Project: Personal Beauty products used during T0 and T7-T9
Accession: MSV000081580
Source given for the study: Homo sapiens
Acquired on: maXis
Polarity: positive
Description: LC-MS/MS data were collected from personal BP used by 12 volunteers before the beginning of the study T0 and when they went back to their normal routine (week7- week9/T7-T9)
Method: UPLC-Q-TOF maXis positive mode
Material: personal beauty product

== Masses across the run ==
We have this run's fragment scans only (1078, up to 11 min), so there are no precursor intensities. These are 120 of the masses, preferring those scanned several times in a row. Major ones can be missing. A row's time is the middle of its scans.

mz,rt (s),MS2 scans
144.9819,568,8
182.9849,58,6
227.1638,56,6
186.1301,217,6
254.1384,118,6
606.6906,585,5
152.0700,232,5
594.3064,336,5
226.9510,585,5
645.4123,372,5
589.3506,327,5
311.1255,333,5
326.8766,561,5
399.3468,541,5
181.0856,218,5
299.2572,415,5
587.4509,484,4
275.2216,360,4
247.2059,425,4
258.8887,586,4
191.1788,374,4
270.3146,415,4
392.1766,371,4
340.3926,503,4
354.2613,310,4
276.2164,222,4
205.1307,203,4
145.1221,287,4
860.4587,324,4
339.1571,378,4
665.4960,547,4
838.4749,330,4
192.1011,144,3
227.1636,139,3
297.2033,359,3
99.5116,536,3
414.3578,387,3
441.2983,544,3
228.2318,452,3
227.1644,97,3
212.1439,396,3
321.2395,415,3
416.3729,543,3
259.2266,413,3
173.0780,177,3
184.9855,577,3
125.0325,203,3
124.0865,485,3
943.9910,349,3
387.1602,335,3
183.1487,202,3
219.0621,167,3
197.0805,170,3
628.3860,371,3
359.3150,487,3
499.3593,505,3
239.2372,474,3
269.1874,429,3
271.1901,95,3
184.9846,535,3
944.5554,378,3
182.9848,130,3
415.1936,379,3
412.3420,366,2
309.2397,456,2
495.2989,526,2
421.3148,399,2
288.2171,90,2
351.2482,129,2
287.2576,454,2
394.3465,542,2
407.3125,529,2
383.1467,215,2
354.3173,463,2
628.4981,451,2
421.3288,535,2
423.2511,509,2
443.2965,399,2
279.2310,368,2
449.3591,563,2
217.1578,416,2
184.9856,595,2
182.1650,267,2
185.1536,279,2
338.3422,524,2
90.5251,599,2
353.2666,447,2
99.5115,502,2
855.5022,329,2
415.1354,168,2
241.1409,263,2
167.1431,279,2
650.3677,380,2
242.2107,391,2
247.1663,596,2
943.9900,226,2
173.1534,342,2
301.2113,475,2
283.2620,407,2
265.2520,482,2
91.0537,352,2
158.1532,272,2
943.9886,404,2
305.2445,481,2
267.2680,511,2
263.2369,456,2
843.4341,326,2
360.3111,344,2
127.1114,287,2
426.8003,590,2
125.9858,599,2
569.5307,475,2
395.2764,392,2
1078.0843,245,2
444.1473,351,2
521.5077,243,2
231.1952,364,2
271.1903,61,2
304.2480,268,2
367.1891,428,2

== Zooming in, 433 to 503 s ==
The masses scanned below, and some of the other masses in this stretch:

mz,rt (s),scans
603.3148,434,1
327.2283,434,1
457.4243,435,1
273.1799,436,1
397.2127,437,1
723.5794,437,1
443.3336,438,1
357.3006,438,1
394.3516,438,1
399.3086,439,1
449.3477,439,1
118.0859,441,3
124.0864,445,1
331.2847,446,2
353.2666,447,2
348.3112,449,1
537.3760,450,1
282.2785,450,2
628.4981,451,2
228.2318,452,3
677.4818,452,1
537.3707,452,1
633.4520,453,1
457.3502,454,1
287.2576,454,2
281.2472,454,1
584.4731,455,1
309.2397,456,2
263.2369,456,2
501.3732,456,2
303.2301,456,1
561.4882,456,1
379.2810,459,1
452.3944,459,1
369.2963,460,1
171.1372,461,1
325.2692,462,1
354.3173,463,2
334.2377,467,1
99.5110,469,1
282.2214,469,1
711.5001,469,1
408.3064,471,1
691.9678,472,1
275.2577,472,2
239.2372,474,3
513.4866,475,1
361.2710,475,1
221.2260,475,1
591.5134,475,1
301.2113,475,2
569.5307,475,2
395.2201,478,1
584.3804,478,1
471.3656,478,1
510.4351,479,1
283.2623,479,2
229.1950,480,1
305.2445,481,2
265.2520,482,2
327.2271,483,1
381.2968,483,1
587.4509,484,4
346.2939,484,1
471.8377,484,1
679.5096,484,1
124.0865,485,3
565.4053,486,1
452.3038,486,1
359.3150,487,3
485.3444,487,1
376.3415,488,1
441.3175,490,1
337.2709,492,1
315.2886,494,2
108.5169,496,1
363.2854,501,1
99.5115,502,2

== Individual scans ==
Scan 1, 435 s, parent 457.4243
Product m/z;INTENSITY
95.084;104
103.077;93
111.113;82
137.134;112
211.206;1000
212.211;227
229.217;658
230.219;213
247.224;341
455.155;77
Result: Best ion formula, uncertain: C28H57O4+. (p = 0.68).
Annotated peaks:
- 229.217: C14H29O2+
- 211.206: C14H27O+
- 103.077: C5H11O2+
- 95.084: C7H11+

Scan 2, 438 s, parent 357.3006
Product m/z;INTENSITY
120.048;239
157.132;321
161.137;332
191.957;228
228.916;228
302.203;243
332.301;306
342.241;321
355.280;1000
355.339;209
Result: Best ion formula, uncertain: C21H41O4+. Some main peaks are unassigned, so the spectrum may be mixed.

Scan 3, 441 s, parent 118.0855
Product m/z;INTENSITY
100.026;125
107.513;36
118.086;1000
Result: Best ion formula, uncertain: C5H12NO2+. This scan alone may not settle the call.

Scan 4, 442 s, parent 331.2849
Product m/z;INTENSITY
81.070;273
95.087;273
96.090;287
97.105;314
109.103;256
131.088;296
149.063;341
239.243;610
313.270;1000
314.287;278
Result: Composition C19H39O4+; not identified further. Some main peaks are unassigned, so the spectrum may be mixed.

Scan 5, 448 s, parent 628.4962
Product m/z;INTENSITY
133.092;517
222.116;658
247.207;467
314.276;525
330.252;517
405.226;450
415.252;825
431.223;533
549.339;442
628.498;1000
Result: No confident match or formula.

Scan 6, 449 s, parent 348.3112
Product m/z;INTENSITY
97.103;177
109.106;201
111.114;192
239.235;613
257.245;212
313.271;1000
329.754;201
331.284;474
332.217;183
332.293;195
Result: Tentatively the lipid MG 16:0 (C19H38O4, [M+NH4]+). (p = 0.69).
Annotated peaks:
- 331.284: C19H39O4+ (loss of NH3)
- 313.271: C19H37O3+ (loss of H2O + NH3)
- 239.235: C16H31O+

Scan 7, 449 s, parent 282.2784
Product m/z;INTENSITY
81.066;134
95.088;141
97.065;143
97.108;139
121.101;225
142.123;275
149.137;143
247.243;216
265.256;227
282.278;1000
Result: Composition C18H36NO+; not identified further.

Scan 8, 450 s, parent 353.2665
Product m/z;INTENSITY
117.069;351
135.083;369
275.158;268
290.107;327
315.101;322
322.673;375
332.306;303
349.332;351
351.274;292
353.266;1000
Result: Appears at about the same time as scan 6, and the two masses fit one molecule, C19H38O4, as [M+NH4]+ there and [M+Na]+ here. That would make the ion C19H38NaO4+.

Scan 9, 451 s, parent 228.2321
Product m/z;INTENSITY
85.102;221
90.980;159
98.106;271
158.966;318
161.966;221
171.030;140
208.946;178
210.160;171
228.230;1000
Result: Best ion formula, uncertain: C14H30NO+. This scan alone may not settle the call.

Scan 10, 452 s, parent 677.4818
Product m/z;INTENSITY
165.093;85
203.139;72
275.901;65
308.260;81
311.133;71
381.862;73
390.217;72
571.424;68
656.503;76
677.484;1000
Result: Best ion formula, uncertain: C34H70NaO11+. Another ion of the same compound would help confirm this.

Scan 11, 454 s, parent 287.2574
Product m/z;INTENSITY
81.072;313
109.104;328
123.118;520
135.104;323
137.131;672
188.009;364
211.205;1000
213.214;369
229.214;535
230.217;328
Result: Best ion formula, uncertain: C17H35O3+. Some main peaks are unassigned, so the spectrum may be mixed.

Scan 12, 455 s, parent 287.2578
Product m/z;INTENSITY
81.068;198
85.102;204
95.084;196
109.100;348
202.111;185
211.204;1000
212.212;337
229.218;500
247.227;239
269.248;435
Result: Likely formula C17H34O3 ([M+H]+, ion C17H35O3+). (p = 0.99). Class: Fatty Acyls.
Annotated peaks:
- 269.248: C17H33O2+ (loss of H2O)
- 247.227: C14H31O3+ (loss of C3H4)
- 211.204: C14H27O+ (loss of C3H8O2)
- 109.100: C8H13+
- 95.084: C7H11+
- 85.102: C6H13+
Structure candidates for C17H34O3 [M+H]+, most likely first:
- 2-hydroxypropyl tetradecanoate, CCCCCCCCCCCCCC(=O)OCC(C)O (6%)
- 1-hydroxypropan-2-yl tetradecanoate, CCCCCCCCCCCCCC(=O)OC(C)CO (4%)
- other (90%)

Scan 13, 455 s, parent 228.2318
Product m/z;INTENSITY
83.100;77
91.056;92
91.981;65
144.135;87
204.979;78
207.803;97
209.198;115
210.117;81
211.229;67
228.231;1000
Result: Best ion formula, uncertain: C14H30NO+. This scan alone may not settle the call.

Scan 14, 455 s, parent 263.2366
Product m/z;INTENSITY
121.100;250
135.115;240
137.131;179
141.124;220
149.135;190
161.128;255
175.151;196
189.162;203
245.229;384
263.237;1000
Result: Composition C18H31O+; not identified further. May be an in-source fragment.

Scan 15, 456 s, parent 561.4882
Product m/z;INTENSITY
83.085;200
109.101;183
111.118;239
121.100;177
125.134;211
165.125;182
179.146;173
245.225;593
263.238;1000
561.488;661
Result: Composition C36H65O4+; not identified further. (p = 1.00). Class: Fatty Acyls.
Annotated peaks:
- 561.488: C36H65O4+ (precursor)
- 263.238: C18H31O+
- 245.225: C18H29+
- 121.100: C9H13+
- 109.101: C8H13+
- 83.085: C6H11+

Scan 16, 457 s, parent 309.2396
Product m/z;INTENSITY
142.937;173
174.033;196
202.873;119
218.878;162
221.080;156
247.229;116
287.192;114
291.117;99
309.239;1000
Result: Elutes with scan 12, and the two masses fit one molecule, C17H34O3, as [M+H]+ there and [M+Na]+ here. So this ion is probably C17H34NaO3+.

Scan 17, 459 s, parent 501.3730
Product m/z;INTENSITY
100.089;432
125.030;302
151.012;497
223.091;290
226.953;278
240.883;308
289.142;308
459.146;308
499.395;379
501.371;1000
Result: Best ion formula, uncertain: C26H54NaO7+. Another ion of the same compound would help confirm this. Some main peaks are unassigned, so the spectrum may be mixed.

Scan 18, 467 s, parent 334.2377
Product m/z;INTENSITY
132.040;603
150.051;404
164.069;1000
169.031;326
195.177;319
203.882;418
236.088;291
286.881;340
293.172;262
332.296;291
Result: Best ion formula, uncertain: C20H32NO3+. Some main peaks are unassigned, so the spectrum may be mixed.

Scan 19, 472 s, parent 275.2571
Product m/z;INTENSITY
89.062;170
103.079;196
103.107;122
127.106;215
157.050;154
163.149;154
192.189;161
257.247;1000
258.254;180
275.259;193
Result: Likely formula C16H34O3 ([M+H]+, ion C16H35O3+). This scan alone may not settle the call. (p = 0.80).
Annotated peaks:
- 275.259: C16H35O3+ (precursor)
- 257.247: C16H33O2+ (loss of H2O)

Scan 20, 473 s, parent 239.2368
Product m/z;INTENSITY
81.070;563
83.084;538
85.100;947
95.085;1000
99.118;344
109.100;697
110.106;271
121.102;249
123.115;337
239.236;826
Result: Composition C16H31O+; not identified further. (p = 1.00). Class: Fatty Acyls.
Annotated peaks:
- 239.236: C16H31O+ (precursor)
- 123.115: C9H15+
- 121.102: C9H13+
- 109.100: C8H13+
- 99.118: C7H15+
- 95.085: C7H11+
- 85.100: C6H13+
- 81.070: C6H9+

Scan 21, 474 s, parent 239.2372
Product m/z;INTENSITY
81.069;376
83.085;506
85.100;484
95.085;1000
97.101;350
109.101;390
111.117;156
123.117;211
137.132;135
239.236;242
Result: Composition C16H31O+; not identified further. (p = 1.00). Class: Fatty Acyls.
Annotated peaks:
- 239.236: C16H31O+ (precursor)
- 137.132: C10H17+
- 123.117: C9H15+
- 111.117: C8H15+
- 109.101: C8H13+
- 97.101: C7H13+
- 95.085: C7H11+
- 85.100: C6H13+
- 83.085: C6H11+
- 81.069: C6H9+

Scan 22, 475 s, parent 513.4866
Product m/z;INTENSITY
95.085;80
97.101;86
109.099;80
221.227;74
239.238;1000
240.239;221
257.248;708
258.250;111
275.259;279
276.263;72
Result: Composition C32H65O4+; not identified further. (p = 0.96).
Annotated peaks:
- 275.259: C16H35O3+
- 257.248: C16H33O2+
- 239.238: C16H31O+
- 221.227: C16H29+
- 97.101: C7H13+
- 95.085: C7H11+

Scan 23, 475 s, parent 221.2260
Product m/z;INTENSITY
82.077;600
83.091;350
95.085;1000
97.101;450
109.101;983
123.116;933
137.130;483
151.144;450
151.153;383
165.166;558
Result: Composition C16H29+; not identified further. (p = 0.92).
Annotated peaks:
- 123.116: C9H15+ (loss of C7H14)
- 109.101: C8H13+
- 97.101: C7H13+
- 95.085: C7H11+

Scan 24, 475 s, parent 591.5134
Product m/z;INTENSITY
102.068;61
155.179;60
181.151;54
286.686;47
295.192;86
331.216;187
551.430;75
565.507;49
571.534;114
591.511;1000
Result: By mass alone: 155.179 C11H23+.

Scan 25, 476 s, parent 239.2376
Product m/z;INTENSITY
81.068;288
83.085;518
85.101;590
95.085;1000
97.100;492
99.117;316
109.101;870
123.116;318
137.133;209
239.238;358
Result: Composition C16H31O+; not identified further. (p = 1.00). Class: Fatty Acyls.
Annotated peaks:
- 239.238: C16H31O+ (precursor)
- 137.133: C10H17+
- 123.116: C9H15+
- 109.101: C8H13+
- 99.117: C7H15+
- 97.100: C7H13+
- 95.085: C7H11+
- 85.101: C6H13+
- 83.085: C6H11+

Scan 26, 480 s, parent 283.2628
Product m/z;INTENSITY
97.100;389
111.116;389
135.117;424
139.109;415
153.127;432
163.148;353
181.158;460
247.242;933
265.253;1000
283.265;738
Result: Composition C18H35O2+; not identified further. (p = 1.00). Class: Fatty Acyls.
Annotated peaks:
- 283.265: C18H35O2+ (precursor)
- 265.253: C18H33O+ (loss of H2O)
- 247.242: C18H31+ (loss of 2 H2O)
- 181.158: C12H21O+
- 153.127: C10H17O+
- 135.117: C10H15+
- 111.116: C8H15+
- 97.100: C7H13+

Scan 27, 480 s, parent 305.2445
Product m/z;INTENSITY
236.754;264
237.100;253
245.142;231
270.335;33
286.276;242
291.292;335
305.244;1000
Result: Best ion formula, uncertain: C18H34NaO2+. Another ion of the same compound would help confirm this. Some main peaks are unassigned, so the spectrum may be mixed.

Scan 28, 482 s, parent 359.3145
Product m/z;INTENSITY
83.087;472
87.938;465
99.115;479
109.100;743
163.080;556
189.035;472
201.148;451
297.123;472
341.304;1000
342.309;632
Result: Composition C21H43O4+; not identified further. Some main peaks are unassigned, so the spectrum may be mixed.

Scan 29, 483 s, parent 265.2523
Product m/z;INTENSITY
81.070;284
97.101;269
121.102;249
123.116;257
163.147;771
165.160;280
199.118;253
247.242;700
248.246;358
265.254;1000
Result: Composition C18H33O+; not identified further. Some main peaks are unassigned, so the spectrum may be mixed.

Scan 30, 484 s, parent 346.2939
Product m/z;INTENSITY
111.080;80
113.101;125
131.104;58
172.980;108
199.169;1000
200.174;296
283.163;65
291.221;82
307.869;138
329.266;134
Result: Precursor loses NH3 to 329.266. Tentative formulas, best first: C19H40NO4+ 0.62. Top candidate: [M+NH4]+ of C19H36O4. Assuming C19H40NO4+: peaks explained: 329.266 C19H37O4+, 199.169 C12H23O2+, 111.080 C7H11O+.

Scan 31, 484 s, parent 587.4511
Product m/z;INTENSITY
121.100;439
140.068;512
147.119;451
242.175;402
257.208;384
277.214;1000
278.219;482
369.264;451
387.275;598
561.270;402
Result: No confident match or formula.

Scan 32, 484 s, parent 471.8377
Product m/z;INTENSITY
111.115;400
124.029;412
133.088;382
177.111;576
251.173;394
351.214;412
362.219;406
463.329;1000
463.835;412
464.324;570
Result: By mass alone: 111.115 C8H15+.

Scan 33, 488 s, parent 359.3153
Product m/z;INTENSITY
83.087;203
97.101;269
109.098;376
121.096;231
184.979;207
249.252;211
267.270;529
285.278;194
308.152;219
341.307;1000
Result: Tentatively the lipid MG 18:0 (C21H42O4, [M+H]+).

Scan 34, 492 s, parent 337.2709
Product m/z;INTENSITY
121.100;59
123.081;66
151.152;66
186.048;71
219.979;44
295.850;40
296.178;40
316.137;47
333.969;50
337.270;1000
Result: Composition C19H38NaO3+; not identified further. Another ion of the same compound would help confirm this.

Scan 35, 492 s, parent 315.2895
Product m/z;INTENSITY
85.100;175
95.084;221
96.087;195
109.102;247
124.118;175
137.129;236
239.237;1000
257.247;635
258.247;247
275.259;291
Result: Composition C19H39O3+; not identified further.

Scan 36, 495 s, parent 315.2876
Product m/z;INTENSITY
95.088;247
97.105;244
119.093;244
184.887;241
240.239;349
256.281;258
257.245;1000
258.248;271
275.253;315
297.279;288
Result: Composition C19H39O3+; not identified further. This scan alone may not settle the call. Some main peaks are unassigned, so the spectrum may be mixed.

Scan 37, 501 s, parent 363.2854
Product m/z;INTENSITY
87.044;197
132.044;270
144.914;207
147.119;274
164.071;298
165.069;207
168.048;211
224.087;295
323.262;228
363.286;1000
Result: Best ion formula, uncertain: C21H40NaO3+. Another ion of the same compound would help confirm this. Some main peaks are unassigned, so the spectrum may be mixed.

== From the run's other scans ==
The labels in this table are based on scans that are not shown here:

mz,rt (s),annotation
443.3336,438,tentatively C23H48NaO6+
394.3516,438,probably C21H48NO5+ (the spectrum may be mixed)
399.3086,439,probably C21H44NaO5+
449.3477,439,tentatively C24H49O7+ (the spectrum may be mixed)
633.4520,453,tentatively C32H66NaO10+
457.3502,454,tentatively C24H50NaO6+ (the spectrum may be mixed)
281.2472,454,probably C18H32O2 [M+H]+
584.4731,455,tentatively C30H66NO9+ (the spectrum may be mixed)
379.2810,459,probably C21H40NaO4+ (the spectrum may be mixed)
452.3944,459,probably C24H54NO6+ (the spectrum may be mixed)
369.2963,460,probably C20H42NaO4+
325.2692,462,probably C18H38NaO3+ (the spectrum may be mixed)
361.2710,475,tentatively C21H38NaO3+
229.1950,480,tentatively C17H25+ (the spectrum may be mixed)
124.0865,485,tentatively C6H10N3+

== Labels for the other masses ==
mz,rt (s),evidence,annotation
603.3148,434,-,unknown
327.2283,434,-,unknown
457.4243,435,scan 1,tentatively C28H57O4+
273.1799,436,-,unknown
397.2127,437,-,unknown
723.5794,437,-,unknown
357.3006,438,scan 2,tentatively C21H41O4+ (the spectrum may be mixed)
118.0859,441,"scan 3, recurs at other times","tentatively C5H12NO2+ (perhaps background, or a peak's tail)"
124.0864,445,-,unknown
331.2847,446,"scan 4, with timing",probably [M+H]+ of the molecule that gives 348.3112 (tentatively MG 16:0)
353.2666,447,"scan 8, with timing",probably [M+Na]+ of the molecule that gives 348.3112 (tentatively MG 16:0)
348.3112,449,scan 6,"tentatively MG 16:0, C19H38O4 [M+NH4]+"
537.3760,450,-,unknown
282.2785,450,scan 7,probably C18H36NO+
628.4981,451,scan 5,unknown
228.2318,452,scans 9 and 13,tentatively C14H30NO+
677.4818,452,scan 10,tentatively C34H70NaO11+
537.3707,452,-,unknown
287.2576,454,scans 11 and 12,probably C17H34O3 [M+H]+
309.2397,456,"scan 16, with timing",probably [M+Na]+ of the molecule that gives 287.2576 (C17H34O3)
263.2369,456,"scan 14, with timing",probably [M+H-H2O]+ of the molecule that gives 281.2472 (C18H32O2)
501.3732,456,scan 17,tentatively C26H54NaO7+ (the spectrum may be mixed)
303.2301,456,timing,probably [M+Na]+ of the molecule that gives 281.2472 (C18H32O2)
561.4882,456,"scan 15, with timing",probably [2M+H]+ of the molecule that gives 281.2472 (C18H32O2)
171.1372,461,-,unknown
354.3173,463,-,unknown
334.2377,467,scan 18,tentatively C20H32NO3+ (the spectrum may be mixed)
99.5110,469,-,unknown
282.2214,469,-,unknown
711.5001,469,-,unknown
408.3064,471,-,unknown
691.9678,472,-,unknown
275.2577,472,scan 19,probably C16H34O3 [M+H]+
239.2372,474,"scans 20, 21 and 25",C16H31O+
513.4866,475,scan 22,C32H65O4+
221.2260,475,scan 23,C16H29+
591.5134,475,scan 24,unknown
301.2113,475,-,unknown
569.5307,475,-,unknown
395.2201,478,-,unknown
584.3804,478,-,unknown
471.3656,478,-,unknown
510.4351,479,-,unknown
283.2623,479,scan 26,C18H35O2+
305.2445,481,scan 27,tentatively C18H34NaO2+ (the spectrum may be mixed)
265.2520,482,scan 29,probably C18H33O+ (the spectrum may be mixed)
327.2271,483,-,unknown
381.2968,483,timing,probably [M+Na]+ of the molecule that gives 359.3150 (tentatively MG 18:0)
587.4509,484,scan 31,unknown
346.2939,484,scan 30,unknown
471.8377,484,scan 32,unknown
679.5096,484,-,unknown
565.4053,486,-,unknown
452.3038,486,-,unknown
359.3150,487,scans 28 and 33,"tentatively MG 18:0, C21H42O4 [M+H]+"
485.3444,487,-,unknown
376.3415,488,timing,probably [M+NH4]+ of the molecule that gives 359.3150 (tentatively MG 18:0)
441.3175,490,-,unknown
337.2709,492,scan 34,probably C19H38NaO3+
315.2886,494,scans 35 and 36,probably C19H39O3+
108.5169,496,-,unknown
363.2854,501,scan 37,tentatively C21H40NaO3+ (the spectrum may be mixed)
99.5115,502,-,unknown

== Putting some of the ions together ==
- At 449 s, 3 masses probably come from one molecule, tentatively MG 16:0 (C19H38O4): 348.3112 [M+NH4]+, 331.2847 [M+H]+ and 353.2666 [M+Na]+.
- At 454 s, 2 masses probably come from one molecule, C17H34O3: 287.2576 [M+H]+ and 309.2397 [M+Na]+.
- At 454 s, 4 masses probably come from one molecule, C18H32O2: 281.2472 [M+H]+, 303.2301 [M+Na]+, 263.2369 [M+H-H2O]+ and 561.4882 [2M+H]+.
- At 487 s, 3 masses probably come from one molecule, tentatively MG 18:0 (C21H42O4): 359.3150 [M+H]+, 381.2968 [M+Na]+ and 376.3415 [M+NH4]+.